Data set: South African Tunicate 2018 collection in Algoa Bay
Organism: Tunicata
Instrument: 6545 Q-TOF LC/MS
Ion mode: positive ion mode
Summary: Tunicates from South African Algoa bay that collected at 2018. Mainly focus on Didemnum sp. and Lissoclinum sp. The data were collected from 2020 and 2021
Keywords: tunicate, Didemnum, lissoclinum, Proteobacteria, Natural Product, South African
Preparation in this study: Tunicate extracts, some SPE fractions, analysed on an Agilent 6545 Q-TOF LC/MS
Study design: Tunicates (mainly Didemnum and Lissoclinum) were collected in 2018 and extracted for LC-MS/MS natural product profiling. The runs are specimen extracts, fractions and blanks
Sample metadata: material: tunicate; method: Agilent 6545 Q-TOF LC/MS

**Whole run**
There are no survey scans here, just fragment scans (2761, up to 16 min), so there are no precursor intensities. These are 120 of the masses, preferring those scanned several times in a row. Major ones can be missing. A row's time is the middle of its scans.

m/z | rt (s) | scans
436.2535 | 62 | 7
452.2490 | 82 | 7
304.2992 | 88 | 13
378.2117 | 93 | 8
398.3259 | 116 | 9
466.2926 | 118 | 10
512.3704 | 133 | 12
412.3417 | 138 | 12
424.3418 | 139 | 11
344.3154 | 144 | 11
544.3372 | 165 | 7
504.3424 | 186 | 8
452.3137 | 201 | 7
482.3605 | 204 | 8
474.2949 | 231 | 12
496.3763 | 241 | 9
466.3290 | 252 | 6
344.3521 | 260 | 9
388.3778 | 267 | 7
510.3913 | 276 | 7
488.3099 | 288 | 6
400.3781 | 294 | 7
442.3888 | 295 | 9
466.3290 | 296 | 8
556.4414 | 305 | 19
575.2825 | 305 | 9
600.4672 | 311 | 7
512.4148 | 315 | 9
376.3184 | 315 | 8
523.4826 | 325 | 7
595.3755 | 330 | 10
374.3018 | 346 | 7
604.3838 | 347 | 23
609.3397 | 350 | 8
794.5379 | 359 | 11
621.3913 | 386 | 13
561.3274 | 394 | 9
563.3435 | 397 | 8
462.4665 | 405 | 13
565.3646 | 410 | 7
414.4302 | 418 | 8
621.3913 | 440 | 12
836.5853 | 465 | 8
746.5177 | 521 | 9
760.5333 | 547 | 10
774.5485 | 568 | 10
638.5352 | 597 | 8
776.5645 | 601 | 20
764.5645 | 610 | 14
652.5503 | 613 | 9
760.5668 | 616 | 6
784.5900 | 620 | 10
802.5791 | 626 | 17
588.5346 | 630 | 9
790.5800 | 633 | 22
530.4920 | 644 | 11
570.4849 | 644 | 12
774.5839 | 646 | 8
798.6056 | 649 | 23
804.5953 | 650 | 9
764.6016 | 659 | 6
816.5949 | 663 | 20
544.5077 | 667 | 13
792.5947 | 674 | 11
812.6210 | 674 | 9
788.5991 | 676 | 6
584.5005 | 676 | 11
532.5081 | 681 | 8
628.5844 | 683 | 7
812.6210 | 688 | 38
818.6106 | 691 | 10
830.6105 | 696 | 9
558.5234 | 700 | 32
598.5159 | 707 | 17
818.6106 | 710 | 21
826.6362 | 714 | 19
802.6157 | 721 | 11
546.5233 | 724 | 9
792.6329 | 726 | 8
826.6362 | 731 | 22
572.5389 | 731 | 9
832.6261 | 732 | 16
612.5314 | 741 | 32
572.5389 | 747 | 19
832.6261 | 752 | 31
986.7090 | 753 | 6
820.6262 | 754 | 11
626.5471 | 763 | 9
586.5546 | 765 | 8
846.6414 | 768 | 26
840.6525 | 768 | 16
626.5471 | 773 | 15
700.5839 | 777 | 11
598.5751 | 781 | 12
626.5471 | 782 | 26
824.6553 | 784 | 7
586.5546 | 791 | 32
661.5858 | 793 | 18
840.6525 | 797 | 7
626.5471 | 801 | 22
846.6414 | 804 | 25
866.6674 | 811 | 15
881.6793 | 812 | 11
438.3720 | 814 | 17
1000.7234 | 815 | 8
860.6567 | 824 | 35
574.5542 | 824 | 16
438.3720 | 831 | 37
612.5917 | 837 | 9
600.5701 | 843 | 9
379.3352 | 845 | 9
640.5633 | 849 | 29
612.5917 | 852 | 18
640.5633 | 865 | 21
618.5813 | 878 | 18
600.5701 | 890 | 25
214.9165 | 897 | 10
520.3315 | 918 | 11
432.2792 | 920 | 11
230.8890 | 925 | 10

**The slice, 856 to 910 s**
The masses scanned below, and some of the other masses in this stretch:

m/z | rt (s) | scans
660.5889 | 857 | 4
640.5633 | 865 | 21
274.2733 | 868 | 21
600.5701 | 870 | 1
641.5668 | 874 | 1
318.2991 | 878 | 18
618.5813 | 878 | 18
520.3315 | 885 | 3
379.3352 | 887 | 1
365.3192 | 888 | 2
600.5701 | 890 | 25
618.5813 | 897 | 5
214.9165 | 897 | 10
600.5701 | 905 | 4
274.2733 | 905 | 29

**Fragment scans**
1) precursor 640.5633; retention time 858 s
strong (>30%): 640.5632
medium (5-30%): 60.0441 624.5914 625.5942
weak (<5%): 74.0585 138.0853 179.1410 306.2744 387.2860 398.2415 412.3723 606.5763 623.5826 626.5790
Fragments with one fitting formula: 60.0441 C2H6NO+.

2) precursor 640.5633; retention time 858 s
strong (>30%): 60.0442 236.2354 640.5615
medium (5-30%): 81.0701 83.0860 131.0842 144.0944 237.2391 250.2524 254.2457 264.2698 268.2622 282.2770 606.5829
Fragments with one fitting formula: 131.0842 C10H11+, 83.0860 C6H11+, 81.0701 C6H9+, 60.0442 C2H6NO+. Tentative formulas, best first: C42H74NO3+ 0.16.

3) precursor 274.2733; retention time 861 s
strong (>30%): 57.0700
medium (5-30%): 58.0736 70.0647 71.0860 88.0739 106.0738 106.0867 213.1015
Ion formula C16H36NO2+; adduct and structure open. (p = 0.99).
Peaks:
  57.0700 C4H9+
  71.0860 C5H11+

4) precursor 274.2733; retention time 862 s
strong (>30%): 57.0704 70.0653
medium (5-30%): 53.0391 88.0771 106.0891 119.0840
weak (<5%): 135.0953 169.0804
Ion formula C16H36NO2+; adduct and structure open. (p = 0.99).
Peaks:
  53.0391 C4H5+
  57.0704 C4H9+

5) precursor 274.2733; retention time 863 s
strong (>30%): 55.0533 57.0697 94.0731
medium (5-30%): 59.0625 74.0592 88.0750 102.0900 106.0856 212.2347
Ion C16H36NO2+, likely [M+H]+ of C16H35NO2; structure open. (p = 0.95).
Peaks:
  55.0533 C4H7+
  57.0697 C4H9+
  74.0592 C3H8NO+
  88.0750 C4H10NO+
  102.0900 C5H12NO+
  106.0856 C4H12NO2+

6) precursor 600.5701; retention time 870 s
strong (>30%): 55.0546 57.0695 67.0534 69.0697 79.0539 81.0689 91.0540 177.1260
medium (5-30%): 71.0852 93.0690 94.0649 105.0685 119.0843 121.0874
Best ion formula, uncertain: C40H74NO2+. This ion alone may not settle the call. (p = 0.83).
Peaks:
  55.0546 C4H7+
  57.0695 C4H9+
  67.0534 C5H7+
  69.0697 C5H9+
  71.0852 C5H11+
  79.0539 C6H7+
  81.0689 C6H9+
  91.0540 C7H7+
  93.0690 C7H9+
  94.0649 C6H8N+
  119.0843 C9H11+
  121.0874 C8H11N+•
  177.1260 C12H17O+

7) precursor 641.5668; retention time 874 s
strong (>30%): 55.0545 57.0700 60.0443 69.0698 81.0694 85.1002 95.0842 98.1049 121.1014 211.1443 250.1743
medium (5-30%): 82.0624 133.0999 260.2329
Fragments with one fitting formula: 133.0999 C10H13+, 121.1014 C9H13+, 85.1002 C6H13+, 81.0694 C6H9+, 69.0698 C5H9+, 60.0443 C2H6NO+, 57.0700 C4H9+, 55.0545 C4H7+.

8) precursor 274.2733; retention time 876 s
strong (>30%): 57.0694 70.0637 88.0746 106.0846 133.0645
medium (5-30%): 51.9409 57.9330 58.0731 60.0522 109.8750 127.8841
[M+H]+ of C16H35NO2; a weak lead is Lauryldiethanolamine, CCCCCCCCCCCCN(CCO)CCO or something close to it.

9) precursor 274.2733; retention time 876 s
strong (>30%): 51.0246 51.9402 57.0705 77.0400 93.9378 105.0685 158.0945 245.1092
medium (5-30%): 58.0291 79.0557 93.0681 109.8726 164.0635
Best ion formula, uncertain: C16H36NO2+. A better scan would help confirm this. Some main peaks are unassigned, so the spectrum may be mixed.

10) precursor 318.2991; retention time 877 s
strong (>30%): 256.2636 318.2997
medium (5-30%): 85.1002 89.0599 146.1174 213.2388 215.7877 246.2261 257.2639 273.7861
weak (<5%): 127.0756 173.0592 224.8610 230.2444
Best ion formula, uncertain: C18H40NO3+. (p = 0.86).
Peaks:
  85.1002 C6H13+
  127.0756 C7H11O2+
  146.1174 C7H16NO2+
  256.2636 C16H34NO+
  318.2997 precursor

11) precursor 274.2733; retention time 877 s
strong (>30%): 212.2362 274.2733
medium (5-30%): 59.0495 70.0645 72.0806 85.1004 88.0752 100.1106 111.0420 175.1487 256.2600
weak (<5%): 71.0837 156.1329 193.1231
Ion formula C16H36NO2+; adduct and structure open. (p = 0.99).
Peaks:
  59.0495 C3H7O+
  70.0645 C4H8N+
  72.0806 C4H10N+
  85.1004 C6H13+
  88.0752 C4H10NO+
  212.2362 C14H30N+
  274.2733 precursor

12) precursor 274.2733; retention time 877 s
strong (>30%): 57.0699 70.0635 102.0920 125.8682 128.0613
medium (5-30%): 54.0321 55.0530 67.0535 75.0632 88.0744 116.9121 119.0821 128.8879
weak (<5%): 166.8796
Ion C16H36NO2+, likely [M+H]+ of C16H35NO2; structure open.

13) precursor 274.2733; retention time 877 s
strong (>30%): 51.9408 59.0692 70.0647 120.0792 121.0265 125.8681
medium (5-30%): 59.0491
Ion formula C16H36NO2+; adduct and structure open. A better scan would help confirm this. Some main peaks are unassigned, so the spectrum may be mixed.

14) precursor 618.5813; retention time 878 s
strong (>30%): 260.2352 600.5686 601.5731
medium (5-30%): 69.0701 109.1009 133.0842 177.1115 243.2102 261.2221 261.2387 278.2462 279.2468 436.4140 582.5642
Tentatively the lipid Cer 40:3;O2 (C40H75NO3, [M+H]+). (p = 0.58).
Peaks:
  69.0701 C5H9+
  109.1009 C8H13+
  243.2102 C18H27+
  260.2352 C18H30N+
  278.2462 C18H32NO+
  436.4140 C28H54NO2+
  600.5686 C40H74NO2+

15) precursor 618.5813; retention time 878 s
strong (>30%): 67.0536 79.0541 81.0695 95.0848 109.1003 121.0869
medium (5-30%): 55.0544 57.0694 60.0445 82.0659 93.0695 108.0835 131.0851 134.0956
Tentatively the lipid Cer 40:3;O2 (C40H75NO3, [M+H]+). A better scan would help confirm this. (p = 0.56).
Peaks:
  55.0544 C4H7+
  57.0694 C4H9+
  60.0445 C2H6NO+
  67.0536 C5H7+
  79.0541 C6H7+
  81.0695 C6H9+
  93.0695 C7H9+
  95.0848 C7H11+
  109.1003 C8H13+
  131.0851 C10H11+
  134.0956 C9H12N+

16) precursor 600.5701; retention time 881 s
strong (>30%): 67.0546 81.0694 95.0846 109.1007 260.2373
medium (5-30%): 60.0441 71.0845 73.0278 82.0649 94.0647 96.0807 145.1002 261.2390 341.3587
Ion formula C40H74NO2+; adduct and structure open. This ion alone may not settle the call. (p = 0.91).
Peaks:
  60.0441 C2H6NO+
  67.0546 C5H7+
  71.0845 C5H11+
  73.0278 C3H5O2+
  81.0694 C6H9+
  82.0649 C5H8N+
  94.0647 C6H8N+
  95.0846 C7H11+
  96.0807 C6H10N+
  109.1007 C8H13+
  145.1002 C11H13+
  260.2373 C18H30N+

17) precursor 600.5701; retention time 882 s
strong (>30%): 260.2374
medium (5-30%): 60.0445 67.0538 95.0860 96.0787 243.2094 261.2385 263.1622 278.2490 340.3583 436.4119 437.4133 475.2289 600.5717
Ion formula C40H74NO2+; adduct and structure open. This ion alone may not settle the call. (p = 0.92).
Peaks:
  60.0445 C2H6NO+
  67.0538 C5H7+
  95.0860 C7H11+
  243.2094 C18H27+
  260.2374 C18H30N+
  436.4119 C28H54NO2+
  600.5717 precursor

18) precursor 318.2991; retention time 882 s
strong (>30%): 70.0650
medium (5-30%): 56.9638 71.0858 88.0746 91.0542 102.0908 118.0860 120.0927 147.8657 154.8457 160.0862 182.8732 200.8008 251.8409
Ion formula C18H40NO3+; adduct and structure open. (p = 0.95).
Peaks:
  70.0650 C4H8N+
  71.0858 C5H11+
  88.0746 C4H10NO+
  91.0542 C7H7+
  102.0908 C5H12NO+
  118.0860 C5H12NO2+

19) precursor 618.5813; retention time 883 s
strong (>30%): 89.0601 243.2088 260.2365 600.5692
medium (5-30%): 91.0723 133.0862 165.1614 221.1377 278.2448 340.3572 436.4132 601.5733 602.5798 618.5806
Probably Cer 40:3;O2, C40H75NO3, as [M+H]+. (p = 0.75).
Peaks:
  243.2088 C18H27+
  260.2365 C18H30N+
  340.3572 C22H46NO+
  436.4132 C28H54NO2+
  600.5692 C40H74NO2+
  618.5806 precursor

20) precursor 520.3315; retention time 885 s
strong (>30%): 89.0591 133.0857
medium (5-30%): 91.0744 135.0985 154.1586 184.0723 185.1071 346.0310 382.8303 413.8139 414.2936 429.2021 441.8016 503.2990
Best ion formula, uncertain: C22H50NO12+. (p = 0.84).
Peaks:
  89.0591 C4H9O2+
  91.0744 C4H11O2+
  133.0857 C6H13O3+
  154.1586 C10H20N+

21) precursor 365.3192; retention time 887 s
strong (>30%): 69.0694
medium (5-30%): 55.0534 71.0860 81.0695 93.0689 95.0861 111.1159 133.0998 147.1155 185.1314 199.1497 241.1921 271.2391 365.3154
Best ion formula, uncertain: C27H41+. (p = 0.83).
Peaks:
  55.0534 C4H7+
  69.0694 C5H9+
  71.0860 C5H11+
  81.0695 C6H9+
  93.0689 C7H9+
  95.0861 C7H11+
  111.1159 C8H15+
  133.0998 C10H13+
  147.1155 C11H15+
  185.1314 C14H17+
  365.3154 precursor

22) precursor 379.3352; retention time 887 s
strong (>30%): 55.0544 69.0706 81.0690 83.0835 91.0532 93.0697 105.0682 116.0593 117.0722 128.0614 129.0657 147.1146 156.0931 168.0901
Ion formula C28H43+; adduct and structure open. A better scan would help confirm this.

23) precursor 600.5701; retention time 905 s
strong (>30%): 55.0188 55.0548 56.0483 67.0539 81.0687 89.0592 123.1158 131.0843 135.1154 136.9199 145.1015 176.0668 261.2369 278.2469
Fragments with one fitting formula: 145.1015 C11H13+, 131.0843 C10H11+, 123.1158 C9H15+, 89.0592 C4H9O2+, 81.0687 C6H9+, 67.0539 C5H7+, 55.0548 C4H7+. Commonly read as 89.0592 (polyethylene glycol unit), though other structures fit.

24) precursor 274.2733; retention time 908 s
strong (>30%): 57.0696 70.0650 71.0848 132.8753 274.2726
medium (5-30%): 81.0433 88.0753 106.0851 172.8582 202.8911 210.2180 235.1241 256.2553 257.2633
Ion C16H36NO2+, likely [M+H]+ of C16H35NO2; structure open. (p = 0.95). Class: Fatty Acyls.
Ranked candidates:
  Lauryldiethanolamine, CCCCCCCCCCCCN(CCO)CCO as [M+H]+ 0.43
  Palmitic acid, CCCCCCCCCCCCCCCC(=O)O as [M+NH4]+ 0.11
  not listed 0.46
Peaks:
  57.0696 C4H9+
  70.0650 C4H8N+
  71.0848 C5H11+
  88.0753 C4H10NO+
  106.0851 C4H12NO2+
  274.2726 precursor

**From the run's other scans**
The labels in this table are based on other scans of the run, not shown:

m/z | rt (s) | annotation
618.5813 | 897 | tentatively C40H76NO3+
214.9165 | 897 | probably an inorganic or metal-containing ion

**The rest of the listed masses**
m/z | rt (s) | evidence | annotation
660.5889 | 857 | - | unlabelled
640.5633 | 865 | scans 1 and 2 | unlabelled
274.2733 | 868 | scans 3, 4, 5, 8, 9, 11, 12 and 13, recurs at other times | tentatively Lauryldiethanolamine or an isomer, C16H35NO2 [M+H]+, usually a lab contaminant (perhaps background, or a peak's tail)
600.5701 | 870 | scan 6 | tentatively C40H74NO2+
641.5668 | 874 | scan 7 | unlabelled
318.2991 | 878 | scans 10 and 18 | tentatively C18H40NO3+
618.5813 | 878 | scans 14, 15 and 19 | likely Cer 40:3;O2, C40H75NO3 [M+H]+
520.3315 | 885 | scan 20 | tentatively C22H50NO12+
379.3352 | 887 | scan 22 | probably C28H43+
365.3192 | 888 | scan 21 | tentatively C27H41+
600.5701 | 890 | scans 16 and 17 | probably C40H74NO2+
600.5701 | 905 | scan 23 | unlabelled
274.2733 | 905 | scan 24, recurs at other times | probably C16H35NO2 [M+H]+ (perhaps background, or a peak's tail)